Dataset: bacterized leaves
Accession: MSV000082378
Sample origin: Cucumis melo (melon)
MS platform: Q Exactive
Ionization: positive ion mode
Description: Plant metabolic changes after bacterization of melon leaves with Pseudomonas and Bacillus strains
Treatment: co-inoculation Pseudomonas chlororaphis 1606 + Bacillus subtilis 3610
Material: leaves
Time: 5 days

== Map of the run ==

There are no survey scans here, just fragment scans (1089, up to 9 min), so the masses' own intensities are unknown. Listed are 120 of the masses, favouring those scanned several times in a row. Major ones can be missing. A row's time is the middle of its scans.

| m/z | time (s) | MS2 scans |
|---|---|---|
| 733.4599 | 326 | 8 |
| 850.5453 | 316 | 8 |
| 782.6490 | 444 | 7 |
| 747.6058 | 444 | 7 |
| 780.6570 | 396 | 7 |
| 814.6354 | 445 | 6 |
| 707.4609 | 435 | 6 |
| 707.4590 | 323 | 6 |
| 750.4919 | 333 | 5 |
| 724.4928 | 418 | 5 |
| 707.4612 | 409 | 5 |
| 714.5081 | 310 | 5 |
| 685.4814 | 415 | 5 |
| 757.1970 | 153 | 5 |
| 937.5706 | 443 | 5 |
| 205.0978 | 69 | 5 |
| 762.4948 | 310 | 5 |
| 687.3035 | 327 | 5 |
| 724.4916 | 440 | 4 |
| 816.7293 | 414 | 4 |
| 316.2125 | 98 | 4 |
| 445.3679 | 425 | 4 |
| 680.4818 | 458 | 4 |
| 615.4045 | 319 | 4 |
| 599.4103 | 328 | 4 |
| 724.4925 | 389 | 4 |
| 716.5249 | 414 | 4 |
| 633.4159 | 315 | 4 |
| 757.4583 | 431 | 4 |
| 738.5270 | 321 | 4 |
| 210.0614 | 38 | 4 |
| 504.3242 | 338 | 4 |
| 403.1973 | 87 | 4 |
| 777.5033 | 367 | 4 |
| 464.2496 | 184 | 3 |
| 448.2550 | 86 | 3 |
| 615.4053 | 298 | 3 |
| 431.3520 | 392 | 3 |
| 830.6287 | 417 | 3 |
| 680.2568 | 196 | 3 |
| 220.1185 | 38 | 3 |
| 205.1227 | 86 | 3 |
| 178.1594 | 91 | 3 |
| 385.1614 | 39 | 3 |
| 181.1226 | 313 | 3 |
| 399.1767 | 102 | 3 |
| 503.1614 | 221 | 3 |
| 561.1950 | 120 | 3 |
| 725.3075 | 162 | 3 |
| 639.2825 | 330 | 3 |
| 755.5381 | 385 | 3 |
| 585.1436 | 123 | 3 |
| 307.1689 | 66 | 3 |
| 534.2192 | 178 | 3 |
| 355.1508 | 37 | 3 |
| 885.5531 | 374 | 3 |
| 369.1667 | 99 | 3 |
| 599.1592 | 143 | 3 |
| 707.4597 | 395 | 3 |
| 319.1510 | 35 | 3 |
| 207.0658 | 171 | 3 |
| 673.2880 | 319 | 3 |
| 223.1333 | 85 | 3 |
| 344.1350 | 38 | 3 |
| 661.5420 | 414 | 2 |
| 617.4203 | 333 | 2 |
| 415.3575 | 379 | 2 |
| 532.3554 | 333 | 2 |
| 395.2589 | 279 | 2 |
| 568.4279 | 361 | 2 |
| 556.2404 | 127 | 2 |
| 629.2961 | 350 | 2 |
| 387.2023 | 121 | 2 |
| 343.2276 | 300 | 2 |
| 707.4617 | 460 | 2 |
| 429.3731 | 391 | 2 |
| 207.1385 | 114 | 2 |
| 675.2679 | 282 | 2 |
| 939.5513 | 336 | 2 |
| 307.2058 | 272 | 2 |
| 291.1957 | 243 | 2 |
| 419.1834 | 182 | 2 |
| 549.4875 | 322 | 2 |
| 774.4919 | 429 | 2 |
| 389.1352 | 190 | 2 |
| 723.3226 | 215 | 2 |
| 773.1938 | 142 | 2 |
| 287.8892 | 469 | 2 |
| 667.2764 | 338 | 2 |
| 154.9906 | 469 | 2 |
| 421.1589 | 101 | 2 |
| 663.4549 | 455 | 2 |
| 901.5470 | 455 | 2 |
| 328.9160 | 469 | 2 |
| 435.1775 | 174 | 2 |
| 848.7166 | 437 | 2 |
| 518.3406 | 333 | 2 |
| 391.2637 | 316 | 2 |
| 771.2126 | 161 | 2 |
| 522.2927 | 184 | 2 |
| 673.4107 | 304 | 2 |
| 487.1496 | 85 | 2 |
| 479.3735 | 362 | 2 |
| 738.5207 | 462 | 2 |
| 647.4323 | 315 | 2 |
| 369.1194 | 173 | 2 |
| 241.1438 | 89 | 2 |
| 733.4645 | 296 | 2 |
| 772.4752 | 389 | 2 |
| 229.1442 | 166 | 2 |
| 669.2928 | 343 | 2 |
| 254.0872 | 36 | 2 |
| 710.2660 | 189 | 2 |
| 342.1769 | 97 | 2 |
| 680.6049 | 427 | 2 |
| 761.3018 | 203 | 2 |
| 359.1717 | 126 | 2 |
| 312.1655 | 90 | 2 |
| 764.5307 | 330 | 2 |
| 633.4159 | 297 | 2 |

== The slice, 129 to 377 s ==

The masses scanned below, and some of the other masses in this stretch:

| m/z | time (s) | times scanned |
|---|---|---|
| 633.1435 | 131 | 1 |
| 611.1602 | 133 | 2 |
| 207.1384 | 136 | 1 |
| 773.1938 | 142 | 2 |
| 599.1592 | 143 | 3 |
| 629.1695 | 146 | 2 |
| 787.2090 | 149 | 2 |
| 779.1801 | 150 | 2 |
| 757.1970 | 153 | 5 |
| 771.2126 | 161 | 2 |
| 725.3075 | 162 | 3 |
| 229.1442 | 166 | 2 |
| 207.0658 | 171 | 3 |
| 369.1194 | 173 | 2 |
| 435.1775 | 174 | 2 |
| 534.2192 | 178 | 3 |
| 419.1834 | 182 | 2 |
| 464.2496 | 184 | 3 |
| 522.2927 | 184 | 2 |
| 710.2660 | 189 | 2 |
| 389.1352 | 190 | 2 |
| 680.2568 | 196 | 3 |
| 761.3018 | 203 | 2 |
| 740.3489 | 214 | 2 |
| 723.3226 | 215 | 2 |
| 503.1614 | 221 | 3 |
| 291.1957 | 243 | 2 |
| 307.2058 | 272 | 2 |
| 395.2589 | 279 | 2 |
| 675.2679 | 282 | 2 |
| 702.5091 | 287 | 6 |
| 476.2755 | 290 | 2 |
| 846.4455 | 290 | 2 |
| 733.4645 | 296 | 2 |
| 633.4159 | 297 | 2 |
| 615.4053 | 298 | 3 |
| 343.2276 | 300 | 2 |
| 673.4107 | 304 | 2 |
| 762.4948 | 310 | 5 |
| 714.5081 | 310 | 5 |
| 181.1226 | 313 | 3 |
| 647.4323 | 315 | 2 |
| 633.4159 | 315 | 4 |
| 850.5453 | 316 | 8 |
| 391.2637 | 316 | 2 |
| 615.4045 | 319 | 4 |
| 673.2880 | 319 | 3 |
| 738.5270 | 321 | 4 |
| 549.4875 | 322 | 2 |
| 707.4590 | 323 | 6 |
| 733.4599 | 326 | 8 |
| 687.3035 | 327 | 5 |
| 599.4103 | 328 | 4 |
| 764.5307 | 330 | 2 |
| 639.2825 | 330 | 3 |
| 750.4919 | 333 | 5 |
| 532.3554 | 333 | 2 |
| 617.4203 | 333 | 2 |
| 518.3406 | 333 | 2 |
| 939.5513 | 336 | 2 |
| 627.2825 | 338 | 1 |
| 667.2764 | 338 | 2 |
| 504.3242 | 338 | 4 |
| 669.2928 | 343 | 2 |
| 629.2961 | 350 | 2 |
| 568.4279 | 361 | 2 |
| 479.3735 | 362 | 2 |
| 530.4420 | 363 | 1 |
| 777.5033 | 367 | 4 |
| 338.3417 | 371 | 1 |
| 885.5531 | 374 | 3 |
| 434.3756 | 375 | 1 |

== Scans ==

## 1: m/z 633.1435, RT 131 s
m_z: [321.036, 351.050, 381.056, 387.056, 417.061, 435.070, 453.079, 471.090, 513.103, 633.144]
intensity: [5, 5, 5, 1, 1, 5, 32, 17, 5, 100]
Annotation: [M+Na]+ of C27H30O16; a weak lead is Lutonarin, O=c1cc(-c2ccc(O)c(O)c2)oc2cc(OC3OC(CO)C(O)C(O)C3O)c(C3OC(CO)C(O)C(O)C3O)c(O)c12 or something close to it.
Structure candidates for C27H30O16 [M+Na]+, most likely first: 0.20 Lutonarin, O=c1cc(-c2ccc(O)c(O)c2)oc2cc(OC3OC(CO)C(O)C(O)C3O)c(C3OC(CO)C(O)C(O)C3O)c(O)c12; 0.06 Meloside L, O=c1cc(-c2ccc(O)c(O)c2)oc2cc(O)c(C3OC(CO)C(O)C(O)C3OC3OC(CO)C(O)C(O)C3O)c(O)c12; 0.04 2''-O-Galactopyranosylorientin, O=c1cc(-c2ccc(O)c(O)c2)oc2c(C3OC(CO)C(O)C(O)C3OC3OC(CO)C(O)C(O)C3O)c(O)cc(O)c12; 0.70 other
Fragment ions: m/z 633.144 C27H30NaO16+ precursor; m/z 513.103 C25H21O12+; m/z 471.090 C21H20NaO11+; m/z 453.079 C21H18NaO10+; m/z 435.070 C21H16NaO9+; m/z 351.050 C19H11O7+; m/z 321.036 C16H10NaO6+

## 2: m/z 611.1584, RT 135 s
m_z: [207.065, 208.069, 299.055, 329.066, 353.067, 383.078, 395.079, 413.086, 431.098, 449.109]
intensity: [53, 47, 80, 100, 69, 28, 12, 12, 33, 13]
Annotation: Appears at about the same time as scan 1, and the two masses fit one molecule, C27H30O16, as [M+Na]+ there and [M+H]+ here. That would make the ion C27H31O16+.
Fragment ions: m/z 449.109 C21H21O11+; m/z 431.098 C21H19O10+; m/z 413.086 C21H17O9+; m/z 383.078 C20H15O8+; m/z 353.067 C19H13O7+; m/z 329.066 C17H13O7+; m/z 299.055 C16H11O6+; m/z 207.065 C11H11O4+

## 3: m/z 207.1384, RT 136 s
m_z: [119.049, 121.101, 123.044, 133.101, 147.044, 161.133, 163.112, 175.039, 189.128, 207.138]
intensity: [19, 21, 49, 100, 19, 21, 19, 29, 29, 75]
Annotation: The ion is C13H19O2+.
Fragment ions: m/z 207.138 C13H19O2+ precursor; m/z 189.128 C13H17O+ (H2O lost); m/z 163.112 C11H15O+ (C2H4O lost); m/z 161.133 C12H17+ (CH2O2 lost); m/z 133.101 C10H13+ (C3H6O2 lost); m/z 123.044 C7H7O2+ (C6H12 lost); m/z 121.101 C9H13+ (C4H6O2 lost); m/z 119.049 C8H7O+ (C5H12O lost)

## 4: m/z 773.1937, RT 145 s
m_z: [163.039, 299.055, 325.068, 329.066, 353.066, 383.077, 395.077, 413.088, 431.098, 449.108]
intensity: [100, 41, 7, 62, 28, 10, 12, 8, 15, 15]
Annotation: C36H37O19+; most likely C36H36O19 as [M+H]+. No structure assigned. Class: Flavonoids.
Structure candidates for C36H36O19 [M+H]+, most likely first: 0.14 O=C(C=Cc1ccc(O)c(O)c1)OCC1OC(OC2C(c3c(O)cc4oc(-c5ccc(O)c(O)c5)cc(=O)c4c3O)OC(CO)C(O)C2O)C(O)C(O)C1O (in silico); 0.06 O=C(C=Cc1ccc(O)c(O)c1)OCC1OC(Oc2cc3oc(-c4ccc(O)c(O)c4)cc(=O)c3c(O)c2C2OC(CO)C(O)C(O)C2O)C(O)C(O)C1O (in silico); 0.80 other
Fragment ions: m/z 449.108 C21H21O11+; m/z 431.098 C21H19O10+; m/z 413.088 C21H17O9+; m/z 395.077 C21H15O8+; m/z 383.077 C20H15O8+; m/z 353.066 C19H13O7+; m/z 329.066 C17H13O7+; m/z 299.055 C16H11O6+; m/z 163.039 C9H7O3+

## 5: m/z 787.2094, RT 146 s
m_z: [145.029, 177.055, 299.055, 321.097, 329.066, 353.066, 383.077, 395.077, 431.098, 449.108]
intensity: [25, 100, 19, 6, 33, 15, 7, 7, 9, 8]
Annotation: [M+H]+ of C37H38O19: COc1cc(C=CC(=O)OCC2OC(OC3C(c4c(O)cc5oc(-c6ccc(O)c(O)c6)cc(=O)c5c4O)OC(CO)C(O)C3O)C(O)C(O)C2O)ccc1O, or an isomer much like it. Class: Flavonoids.
Structure candidates for C37H38O19 [M+H]+, most likely first: 0.19 COc1cc(C=CC(=O)OCC2OC(OC3C(c4c(O)cc5oc(-c6ccc(O)c(O)c6)cc(=O)c5c4O)OC(CO)C(O)C3O)C(O)C(O)C2O)ccc1O; 0.08 7-O-(6-feruoylglucosyl)isoorientin, COc1cc(C=CC(=O)OCC2OC(Oc3cc4oc(-c5ccc(O)c(O)c5)cc(=O)c4c(O)c3C3OC(CO)C(O)C(O)C3O)C(O)C(O)C2O)ccc1O; 0.73 other
Fragment ions: m/z 449.108 C21H21O11+; m/z 431.098 C21H19O10+; m/z 395.077 C21H15O8+; m/z 383.077 C20H15O8+; m/z 353.066 C19H13O7+; m/z 329.066 C17H13O7+; m/z 321.097 C16H17O7+; m/z 299.055 C16H11O6+; m/z 177.055 C10H9O3+; m/z 145.029 C9H5O2+

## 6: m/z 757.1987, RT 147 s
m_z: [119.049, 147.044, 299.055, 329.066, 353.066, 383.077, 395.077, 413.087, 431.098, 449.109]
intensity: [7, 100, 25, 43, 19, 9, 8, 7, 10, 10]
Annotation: Formula C36H36O18, ion [M+H]+. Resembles Isoorientin-2''-O-(6'''-(E)-P-coumaroyl)-glucoside (O=C(C=Cc1ccc(O)cc1)OCC1OC(OC2C(c3c(O)cc4oc(-c5ccc(O)c(O)c5)cc(=O)c4c3O)OC(CO)C(O)C2O)C(O)C(O)C1O) but not peak for peak; possibly an isomer. Compound class: Phenylpropanoids and polyketides > Flavonoids.
Fragment ions: m/z 449.109 C21H21O11+; m/z 413.087 C21H17O9+; m/z 383.077 C20H15O8+; m/z 353.066 C19H13O7+; m/z 329.066 C17H13O7+; m/z 299.055 C16H11O6+; m/z 147.044 C9H7O2+

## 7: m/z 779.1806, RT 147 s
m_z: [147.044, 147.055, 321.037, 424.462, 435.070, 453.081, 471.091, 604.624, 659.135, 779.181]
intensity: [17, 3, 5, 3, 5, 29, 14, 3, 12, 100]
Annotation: Comes out with scan 6, and together they fit one molecule, C36H36O18, as [M+H]+ there and [M+Na]+ here. Going by this scan only: [M+Na]+ of C36H36O18: Isoorientin 2''-[p-coumaroyl-(->6)-glucoside], O=C(C=Cc1ccc(O)cc1)OCC1OC(OC2C(c3c(O)cc4oc(-c5ccc(O)c(O)c5)cc(=O)c4c3O)OC(CO)C(O)C2O)C(O)C(O)C1O, or an isomer much like it. Class: Flavonoids.
Structure candidates for C36H36O18 [M+Na]+, most likely first: 0.25 Isoorientin 2''-[p-coumaroyl-(->6)-glucoside], O=C(C=Cc1ccc(O)cc1)OCC1OC(OC2C(c3c(O)cc4oc(-c5ccc(O)c(O)c5)cc(=O)c4c3O)OC(CO)C(O)C2O)C(O)C(O)C1O; 0.75 other
Fragment ions: m/z 779.181 C36H36NaO18+ precursor; m/z 435.070 C21H16NaO9+; m/z 321.037 C16H10NaO6+; m/z 147.044 C9H7O2+

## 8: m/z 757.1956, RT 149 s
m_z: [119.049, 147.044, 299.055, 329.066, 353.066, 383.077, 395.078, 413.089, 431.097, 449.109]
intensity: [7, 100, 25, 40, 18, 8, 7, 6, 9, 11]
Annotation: Elutes with scan 7, and the two masses fit one molecule, C36H36O18, as [M+Na]+ there and [M+H]+ here. [M+H]+ of C36H36O18: Isoorientin 2''-[p-coumaroyl-(->6)-glucoside], O=C(C=Cc1ccc(O)cc1)OCC1OC(OC2C(c3c(O)cc4oc(-c5ccc(O)c(O)c5)cc(=O)c4c3O)OC(CO)C(O)C2O)C(O)C(O)C1O, or an isomer much like it.
Structure candidates for C36H36O18 [M+H]+, most likely first: 0.10 Isoorientin 2''-[p-coumaroyl-(->6)-glucoside], O=C(C=Cc1ccc(O)cc1)OCC1OC(OC2C(c3c(O)cc4oc(-c5ccc(O)c(O)c5)cc(=O)c4c3O)OC(CO)C(O)C2O)C(O)C(O)C1O; 0.07 O=C(C=Cc1ccc(O)cc1)OCC1OC(Oc2cc3oc(-c4ccc(O)c(O)c4)cc(=O)c3c(O)c2C2OC(CO)C(O)C(O)C2O)C(O)C(O)C1O (in silico); 0.83 other
Fragment ions: m/z 449.109 C21H21O11+; m/z 431.097 C21H19O10+; m/z 413.089 C21H17O9+; m/z 395.078 C21H15O8+; m/z 383.077 C20H15O8+; m/z 353.066 C19H13O7+; m/z 329.066 C17H13O7+; m/z 299.055 C16H11O6+; m/z 147.044 C9H7O2+; m/z 119.049 C8H7O+

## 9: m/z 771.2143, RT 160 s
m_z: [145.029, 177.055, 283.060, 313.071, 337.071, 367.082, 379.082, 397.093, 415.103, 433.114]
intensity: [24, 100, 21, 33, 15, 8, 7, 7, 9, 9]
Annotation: The ion is C37H39O18+.
Fragment ions: m/z 433.114 C21H21O10+; m/z 415.103 C21H19O9+; m/z 397.093 C21H17O8+; m/z 379.082 C21H15O7+; m/z 367.082 C20H15O7+; m/z 337.071 C19H13O6+; m/z 313.071 C17H13O6+; m/z 283.060 C16H11O5+; m/z 177.055 C10H9O3+; m/z 145.029 C9H5O2+

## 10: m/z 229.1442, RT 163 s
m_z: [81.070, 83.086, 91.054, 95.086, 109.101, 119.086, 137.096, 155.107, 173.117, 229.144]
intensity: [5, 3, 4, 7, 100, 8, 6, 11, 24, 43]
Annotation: C12H21O4+; most likely C12H20O4 as [M+H]+. No structure assigned.
Fragment ions: m/z 229.144 C12H21O4+ precursor; m/z 173.117 C9H17O3+ (C3H4O lost); m/z 155.107 C9H15O2+ (C3H6O2 lost); m/z 137.096 C9H13O+ (C3H8O3 lost); m/z 119.086 C9H11+; m/z 109.101 C8H13+; m/z 95.086 C7H11+; m/z 91.054 C7H7+; m/z 81.070 C6H9+

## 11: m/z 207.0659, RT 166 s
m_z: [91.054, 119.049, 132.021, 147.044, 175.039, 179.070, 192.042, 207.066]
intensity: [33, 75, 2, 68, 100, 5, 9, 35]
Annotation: Sinapic acid, C11H12O5, [M+H-H2O]+, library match (level 2). SMILES COc1cc(C=CC(=O)O)cc(OC)c1O. (Phenylpropanoids and polyketides / Cinnamic acids and derivatives).
Fragment ions: m/z 207.066 C11H11O4+ precursor; m/z 179.070 C10H11O3+ (CO lost); m/z 175.039 C10H7O3+ (CH4O lost); m/z 147.044 C9H7O2+ coumaroyl acylium; m/z 119.049 C8H7O+ (C3H4O3 lost); m/z 91.054 C7H7+ benzyl/tropylium

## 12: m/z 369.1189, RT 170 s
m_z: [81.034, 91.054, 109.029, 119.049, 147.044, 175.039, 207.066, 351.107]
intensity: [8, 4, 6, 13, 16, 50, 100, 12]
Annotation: The ion is C17H21O9+. Class: Cinnamic acids and derivatives.
Fragment ions: m/z 351.107 C17H19O8+ (H2O lost); m/z 207.066 C11H11O4+; m/z 175.039 C10H7O3+; m/z 147.044 C9H7O2+; m/z 119.049 C8H7O+; m/z 109.029 C6H5O2+; m/z 91.054 C7H7+; m/z 81.034 C5H5O+

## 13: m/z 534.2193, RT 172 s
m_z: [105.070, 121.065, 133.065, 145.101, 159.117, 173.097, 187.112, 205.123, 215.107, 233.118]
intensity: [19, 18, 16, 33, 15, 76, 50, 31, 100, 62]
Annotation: C23H36NO13+; most likely C23H32O13 as [M+NH4]+. No structure assigned.
Fragment ions: m/z 233.118 C14H17O3+; m/z 215.107 C14H15O2+; m/z 205.123 C13H17O2+; m/z 187.112 C13H15O+; m/z 173.097 C12H13O+; m/z 159.117 C12H15+; m/z 145.101 C11H13+; m/z 133.065 C9H9O+; m/z 121.065 C8H9O+; m/z 105.070 C8H9+

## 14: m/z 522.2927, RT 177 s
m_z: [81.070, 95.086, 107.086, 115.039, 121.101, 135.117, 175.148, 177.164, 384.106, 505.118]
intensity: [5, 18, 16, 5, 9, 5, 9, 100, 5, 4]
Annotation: C24H44NO11+; most likely C24H40O11 as [M+NH4]+. No structure assigned.
Fragment ions: m/z 177.164 C13H21+; m/z 175.148 C13H19+; m/z 135.117 C10H15+; m/z 121.101 C9H13+; m/z 115.039 C5H7O3+; m/z 107.086 C8H11+; m/z 95.086 C7H11+; m/z 81.070 C6H9+

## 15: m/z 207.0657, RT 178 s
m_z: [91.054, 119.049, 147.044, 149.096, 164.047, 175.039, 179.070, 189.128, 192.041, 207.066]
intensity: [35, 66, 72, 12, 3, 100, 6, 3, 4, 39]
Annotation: The ion is C11H11O4+. Class: Cinnamic acids and derivatives.
Fragment ions: m/z 207.066 C11H11O4+ precursor; m/z 179.070 C10H11O3+ (CO lost); m/z 175.039 C10H7O3+ (CH4O lost); m/z 147.044 C9H7O2+ (C2H4O2 lost); m/z 119.049 C8H7O+ (C3H4O3 lost); m/z 91.054 C7H7+

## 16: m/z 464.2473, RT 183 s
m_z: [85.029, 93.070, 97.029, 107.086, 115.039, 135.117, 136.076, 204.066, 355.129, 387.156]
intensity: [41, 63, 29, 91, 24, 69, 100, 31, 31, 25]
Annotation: The ion is C19H39NNaO10+. This ion alone may not settle the call.
Fragment ions: m/z 204.066 C11H10NO3+; m/z 136.076 C8H10NO+; m/z 135.117 C10H15+; m/z 115.039 C5H7O3+; m/z 107.086 C8H11+; m/z 97.029 C5H5O2+; m/z 93.070 C7H9+; m/z 85.029 C4H5O2+

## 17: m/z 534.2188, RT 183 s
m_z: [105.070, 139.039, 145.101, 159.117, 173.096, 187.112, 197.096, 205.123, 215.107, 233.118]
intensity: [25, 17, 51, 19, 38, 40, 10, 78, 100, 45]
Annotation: C23H36NO13+; most likely C23H32O13 as [M+NH4]+. No structure assigned.
Fragment ions: m/z 233.118 C14H17O3+; m/z 215.107 C14H15O2+; m/z 205.123 C13H17O2+; m/z 197.096 C14H13O+; m/z 187.112 C13H15O+; m/z 173.096 C12H13O+; m/z 159.117 C12H15+; m/z 145.101 C11H13+; m/z 139.039 C7H7O3+; m/z 105.070 C8H9+

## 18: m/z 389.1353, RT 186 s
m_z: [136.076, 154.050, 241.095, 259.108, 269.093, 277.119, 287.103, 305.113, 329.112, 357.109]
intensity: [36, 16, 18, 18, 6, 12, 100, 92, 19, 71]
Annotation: C19H21N2O7+; most likely C19H20N2O7 as [M+H]+. No structure assigned.
Fragment ions: m/z 357.109 C18H17N2O6+ (CH4O lost); m/z 305.113 C15H17N2O5+ (C4H4O2 lost); m/z 287.103 C15H15N2O4+; m/z 277.119 C14H17N2O4+; m/z 269.093 C15H13N2O3+; m/z 259.108 C14H15N2O3+; m/z 241.095 C11H15NO5+•; m/z 154.050 C7H8NO3+; m/z 136.076 C8H10NO+

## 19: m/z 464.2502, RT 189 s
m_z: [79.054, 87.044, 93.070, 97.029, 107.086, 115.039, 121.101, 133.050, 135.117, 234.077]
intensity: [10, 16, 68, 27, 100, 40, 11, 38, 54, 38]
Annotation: The ion is C21H38NO10+.
Fragment ions: m/z 234.077 C12H12NO4+; m/z 135.117 C10H15+; m/z 133.050 C5H9O4+; m/z 121.101 C9H13+; m/z 115.039 C5H7O3+; m/z 107.086 C8H11+; m/z 97.029 C5H5O2+; m/z 93.070 C7H9+; m/z 87.044 C4H7O2+; m/z 79.054 C6H7+

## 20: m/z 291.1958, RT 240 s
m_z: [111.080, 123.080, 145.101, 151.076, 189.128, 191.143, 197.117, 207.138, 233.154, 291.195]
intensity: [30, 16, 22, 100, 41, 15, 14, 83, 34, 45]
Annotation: The ion is C18H27O3+.
Fragment ions: m/z 291.195 C18H27O3+ precursor; m/z 233.154 C15H21O2+ (C3H6O lost); m/z 207.138 C13H19O2+ (C5H8O lost); m/z 197.117 C11H17O3+ (C7H10 lost); m/z 191.143 C13H19O+; m/z 189.128 C13H17O+; m/z 151.076 C9H11O2+; m/z 145.101 C11H13+; m/z 123.080 C8H11O+; m/z 111.080 C7H11O+

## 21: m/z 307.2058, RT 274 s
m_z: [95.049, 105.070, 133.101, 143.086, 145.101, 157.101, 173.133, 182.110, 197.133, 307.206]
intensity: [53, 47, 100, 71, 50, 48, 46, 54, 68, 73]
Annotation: Ion formula probably C22H27O+.
Fragment ions: m/z 307.206 C22H27O+ precursor; m/z 197.133 C15H17+; m/z 182.110 C14H14+•; m/z 173.133 C13H17+; m/z 157.101 C12H13+; m/z 145.101 C11H13+; m/z 143.086 C11H11+; m/z 133.101 C10H13+; m/z 105.070 C8H9+; m/z 95.049 C6H7O+

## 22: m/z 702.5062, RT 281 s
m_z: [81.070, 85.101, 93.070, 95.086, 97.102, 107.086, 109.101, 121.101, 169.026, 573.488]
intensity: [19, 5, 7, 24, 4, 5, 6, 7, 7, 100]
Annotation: The ion is C38H73NO8P+. Class: Glycerophospholipids.
Fragment ions: m/z 573.488 C37H65O4+; m/z 169.026 C4H10O5P+; m/z 121.101 C9H13+; m/z 109.101 C8H13+; m/z 107.086 C8H11+; m/z 97.102 C7H13+; m/z 95.086 C7H11+; m/z 93.070 C7H9+; m/z 85.101 C6H13+; m/z 81.070 C6H9+

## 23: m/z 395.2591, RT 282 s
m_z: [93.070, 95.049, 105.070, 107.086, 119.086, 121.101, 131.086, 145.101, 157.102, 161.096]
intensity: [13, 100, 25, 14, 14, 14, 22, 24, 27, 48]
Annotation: The ion is C26H35O3+.
Fragment ions: m/z 161.096 C11H13O+; m/z 157.102 C12H13+; m/z 145.101 C11H13+; m/z 131.086 C10H11+; m/z 121.101 C9H13+; m/z 119.086 C9H11+; m/z 107.086 C8H11+; m/z 105.070 C8H9+; m/z 95.049 C6H7O+; m/z 93.070 C7H9+

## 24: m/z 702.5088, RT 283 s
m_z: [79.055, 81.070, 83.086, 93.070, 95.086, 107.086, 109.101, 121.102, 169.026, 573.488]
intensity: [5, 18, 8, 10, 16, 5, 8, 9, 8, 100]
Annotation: The ion is C38H73NO8P+. Class: Glycerophospholipids.
Fragment ions: m/z 573.488 C37H65O4+; m/z 169.026 C4H10O5P+; m/z 121.102 C9H13+; m/z 109.101 C8H13+; m/z 107.086 C8H11+; m/z 95.086 C7H11+; m/z 93.070 C7H9+; m/z 83.086 C6H11+; m/z 81.070 C6H9+; m/z 79.055 C6H7+

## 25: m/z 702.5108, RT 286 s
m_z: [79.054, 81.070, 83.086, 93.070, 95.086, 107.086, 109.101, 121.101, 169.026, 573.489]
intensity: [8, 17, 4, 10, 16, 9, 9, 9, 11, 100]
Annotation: The ion is C38H73NO8P+. Class: Glycerophospholipids.
Fragment ions: m/z 573.489 C37H65O4+; m/z 169.026 C4H10O5P+; m/z 121.101 C9H13+; m/z 109.101 C8H13+; m/z 107.086 C8H11+; m/z 95.086 C7H11+; m/z 93.070 C7H9+; m/z 83.086 C6H11+; m/z 81.070 C6H9+; m/z 79.054 C6H7+

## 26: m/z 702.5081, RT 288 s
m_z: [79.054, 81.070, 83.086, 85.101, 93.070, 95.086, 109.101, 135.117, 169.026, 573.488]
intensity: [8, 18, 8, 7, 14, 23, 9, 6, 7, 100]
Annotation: The ion is C38H73NO8P+.
Fragment ions: m/z 573.488 C37H65O4+; m/z 169.026 C4H10O5P+; m/z 135.117 C10H15+; m/z 109.101 C8H13+; m/z 95.086 C7H11+; m/z 93.070 C7H9+; m/z 85.101 C6H13+; m/z 83.086 C6H11+; m/z 81.070 C6H9+; m/z 79.054 C6H7+

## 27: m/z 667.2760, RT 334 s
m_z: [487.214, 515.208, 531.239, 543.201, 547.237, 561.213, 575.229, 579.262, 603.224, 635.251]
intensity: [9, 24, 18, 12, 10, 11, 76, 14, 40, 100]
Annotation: C37H39N4O8+; most likely C37H38N4O8 as [M+H]+. No structure assigned. Class: Tetrapyrroles and derivatives.
Fragment ions: m/z 635.251 C36H35N4O7+ (CH4O lost); m/z 603.224 C35H31N4O6+; m/z 579.262 C34H35N4O5+ (C3H4O3 lost); m/z 575.229 C34H31N4O5+ (C3H8O3 lost); m/z 561.213 C33H29N4O5+; m/z 543.201 C32H31O8+; m/z 487.214 C31H27N4O2+

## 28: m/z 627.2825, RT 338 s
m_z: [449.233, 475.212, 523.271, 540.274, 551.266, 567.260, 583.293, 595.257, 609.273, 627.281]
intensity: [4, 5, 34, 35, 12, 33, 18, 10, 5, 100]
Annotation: C35H39N4O7+; most likely C35H38N4O7 as [M+H]+. No structure assigned. Class: Tetrapyrroles and derivatives.
Structure candidates for C35H38N4O7 [M+H]+, most likely first: 0.38 CCC1c2cc3[nH]c4c(c3C)C(=O)C(O)(C(=O)OC)c4c3nc(cc4[nH]c(cc(n2)C1C)c(C(C)=O)c4C)C(C)C3CCC(=O)O; 0.62 other
Fragment ions: m/z 627.281 C35H39N4O7+ precursor; m/z 609.273 C35H37N4O6+ (H2O lost); m/z 595.257 C34H35N4O6+ (CH4O lost); m/z 583.293 C34H39N4O5+ (CO2 lost); m/z 567.260 C33H35N4O5+ (C2H4O2 lost); m/z 551.266 C33H35N4O4+ (C2H4O3 lost)

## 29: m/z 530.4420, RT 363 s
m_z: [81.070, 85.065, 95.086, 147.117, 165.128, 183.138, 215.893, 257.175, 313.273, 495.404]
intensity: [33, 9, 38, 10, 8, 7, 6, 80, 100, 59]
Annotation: The ion is C30H60NO6+. Class: Glycerolipids.
Fragment ions: m/z 495.404 C30H55O5+ (H2O + NH3 lost); m/z 313.273 C19H37O3+; m/z 257.175 C14H25O4+; m/z 183.138 C11H19O2+; m/z 165.128 C11H17O+; m/z 147.117 C11H15+; m/z 95.086 C7H11+; m/z 85.065 C5H9O+; m/z 81.070 C6H9+

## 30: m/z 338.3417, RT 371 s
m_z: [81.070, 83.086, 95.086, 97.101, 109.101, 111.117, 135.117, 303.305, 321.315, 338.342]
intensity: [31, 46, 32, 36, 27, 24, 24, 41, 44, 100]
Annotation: C22H44NO+; most likely C22H43NO as [M+H]+. No structure assigned. Class: Fatty Acyls.
Fragment ions: m/z 338.342 C22H44NO+ precursor; m/z 321.315 C22H41O+ (NH3 lost); m/z 303.305 C22H39+ (H2O + NH3 lost); m/z 135.117 C10H15+; m/z 111.117 C8H15+; m/z 109.101 C8H13+; m/z 97.101 C7H13+; m/z 95.086 C7H11+; m/z 83.086 C6H11+; m/z 81.070 C6H9+

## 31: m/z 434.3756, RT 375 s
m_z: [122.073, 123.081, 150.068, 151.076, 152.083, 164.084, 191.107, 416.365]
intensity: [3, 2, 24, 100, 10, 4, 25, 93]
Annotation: Ion C26H48N3O2+; neutral C26H47N3O2, RDBE 5; structure open.
Fragment ions: m/z 416.365 C26H46N3O+ (H2O lost); m/z 191.107 C12H15O2+; m/z 152.083 C9H12O2+•; m/z 151.076 C9H11O2+; m/z 150.068 C9H10O2+•

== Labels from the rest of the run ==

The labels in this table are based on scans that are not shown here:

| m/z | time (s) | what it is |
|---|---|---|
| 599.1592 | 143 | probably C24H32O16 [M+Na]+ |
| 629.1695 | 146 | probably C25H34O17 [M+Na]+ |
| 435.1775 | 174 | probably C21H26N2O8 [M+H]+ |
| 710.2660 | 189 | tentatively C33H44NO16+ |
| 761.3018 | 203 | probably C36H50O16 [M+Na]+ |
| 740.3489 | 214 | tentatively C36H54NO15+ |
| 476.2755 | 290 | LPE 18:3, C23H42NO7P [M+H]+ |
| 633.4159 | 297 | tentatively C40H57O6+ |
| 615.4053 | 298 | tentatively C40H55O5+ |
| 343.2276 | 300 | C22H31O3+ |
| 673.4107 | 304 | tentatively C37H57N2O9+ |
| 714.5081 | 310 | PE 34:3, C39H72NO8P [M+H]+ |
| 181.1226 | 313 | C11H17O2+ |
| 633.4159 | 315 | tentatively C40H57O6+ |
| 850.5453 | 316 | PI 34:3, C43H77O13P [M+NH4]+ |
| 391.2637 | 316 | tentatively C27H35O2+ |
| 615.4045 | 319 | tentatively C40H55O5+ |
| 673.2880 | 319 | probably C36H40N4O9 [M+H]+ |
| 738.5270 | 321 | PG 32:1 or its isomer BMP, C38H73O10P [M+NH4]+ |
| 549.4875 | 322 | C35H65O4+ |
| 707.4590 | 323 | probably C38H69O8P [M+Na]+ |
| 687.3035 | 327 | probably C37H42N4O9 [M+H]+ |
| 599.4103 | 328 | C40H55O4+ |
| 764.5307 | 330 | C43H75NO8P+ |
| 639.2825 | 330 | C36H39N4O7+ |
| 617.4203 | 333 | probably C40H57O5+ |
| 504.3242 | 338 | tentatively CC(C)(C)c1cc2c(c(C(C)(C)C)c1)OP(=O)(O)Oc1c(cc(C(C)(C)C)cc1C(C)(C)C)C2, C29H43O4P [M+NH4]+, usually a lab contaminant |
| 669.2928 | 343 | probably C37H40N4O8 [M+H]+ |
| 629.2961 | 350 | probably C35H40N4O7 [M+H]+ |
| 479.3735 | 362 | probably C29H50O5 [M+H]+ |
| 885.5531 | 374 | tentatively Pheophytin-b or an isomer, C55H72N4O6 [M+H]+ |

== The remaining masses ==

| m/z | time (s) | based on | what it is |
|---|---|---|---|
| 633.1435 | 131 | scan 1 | tentatively Lutonarin or an isomer, C27H30O16 [M+Na]+ |
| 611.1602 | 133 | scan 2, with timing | probably [M+H]+ of the molecule that gives 633.1435 (tentatively Lutonarin or an isomer) |
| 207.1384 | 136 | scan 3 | C13H19O2+ |
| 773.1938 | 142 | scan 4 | probably C36H36O19 [M+H]+ |
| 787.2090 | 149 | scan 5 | COc1cc(C=CC(=O)OCC2OC(OC3C(c4c(O)cc5oc(-c6ccc(O)c(O)c6)cc(=O)c5c4O)OC(CO)C(O)C3O)C(O)C(O)C2O)ccc1O or an isomer, C37H38O19 [M+H]+ |
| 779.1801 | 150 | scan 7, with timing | probably [M+Na]+ of the molecule that gives 757.1970 (C36H36O18) |
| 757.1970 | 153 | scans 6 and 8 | Isoorientin 2''-[p-coumaroyl-(->6)-glucoside] or an isomer, C36H36O18 [M+H]+ |
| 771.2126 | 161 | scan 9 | C37H39O18+ |
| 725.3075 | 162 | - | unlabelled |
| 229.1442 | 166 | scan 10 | probably C12H20O4 [M+H]+ |
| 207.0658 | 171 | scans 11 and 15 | putatively Sinapic acid, C11H12O5 [M+H-H2O]+ |
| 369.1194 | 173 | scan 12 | C17H21O9+ |
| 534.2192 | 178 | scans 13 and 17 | probably C23H32O13 [M+NH4]+ |
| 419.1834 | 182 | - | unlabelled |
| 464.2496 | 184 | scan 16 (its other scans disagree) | probably C19H39NNaO10+ |
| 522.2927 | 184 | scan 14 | probably C24H40O11 [M+NH4]+ |
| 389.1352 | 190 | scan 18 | probably C19H20N2O7 [M+H]+ |
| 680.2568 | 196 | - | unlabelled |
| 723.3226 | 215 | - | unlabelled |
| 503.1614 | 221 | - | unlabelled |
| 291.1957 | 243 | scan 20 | C18H27O3+ |
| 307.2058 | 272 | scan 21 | tentatively C22H27O+ |
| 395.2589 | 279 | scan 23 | C26H35O3+ |
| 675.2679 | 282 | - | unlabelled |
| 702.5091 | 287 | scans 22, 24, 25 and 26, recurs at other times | C38H73NO8P+ (perhaps background, or a peak's tail) |
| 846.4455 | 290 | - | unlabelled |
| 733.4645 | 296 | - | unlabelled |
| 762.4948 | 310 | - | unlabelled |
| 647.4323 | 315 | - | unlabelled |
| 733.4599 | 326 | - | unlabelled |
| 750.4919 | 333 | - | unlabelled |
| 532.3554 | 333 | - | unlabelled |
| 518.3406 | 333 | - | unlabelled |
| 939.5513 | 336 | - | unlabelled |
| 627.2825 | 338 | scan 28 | probably C35H38N4O7 [M+H]+ |
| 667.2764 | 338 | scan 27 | probably C37H38N4O8 [M+H]+ |
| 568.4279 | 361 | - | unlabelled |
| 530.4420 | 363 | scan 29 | C30H60NO6+ |
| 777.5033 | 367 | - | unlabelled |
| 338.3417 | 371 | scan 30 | probably C22H43NO [M+H]+ |
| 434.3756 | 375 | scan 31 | C26H48N3O2+ |

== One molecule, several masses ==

- At 131 s, 2 masses probably come from one molecule, tentatively Lutonarin or an isomer (C27H30O16): 633.1435 [M+Na]+ and 611.1602 [M+H]+.
- At 153 s, 2 masses probably come from one molecule, Isoorientin 2''-[p-coumaroyl-(->6)-glucoside] or an isomer (C36H36O18): 757.1970 [M+H]+ and 779.1801 [M+Na]+.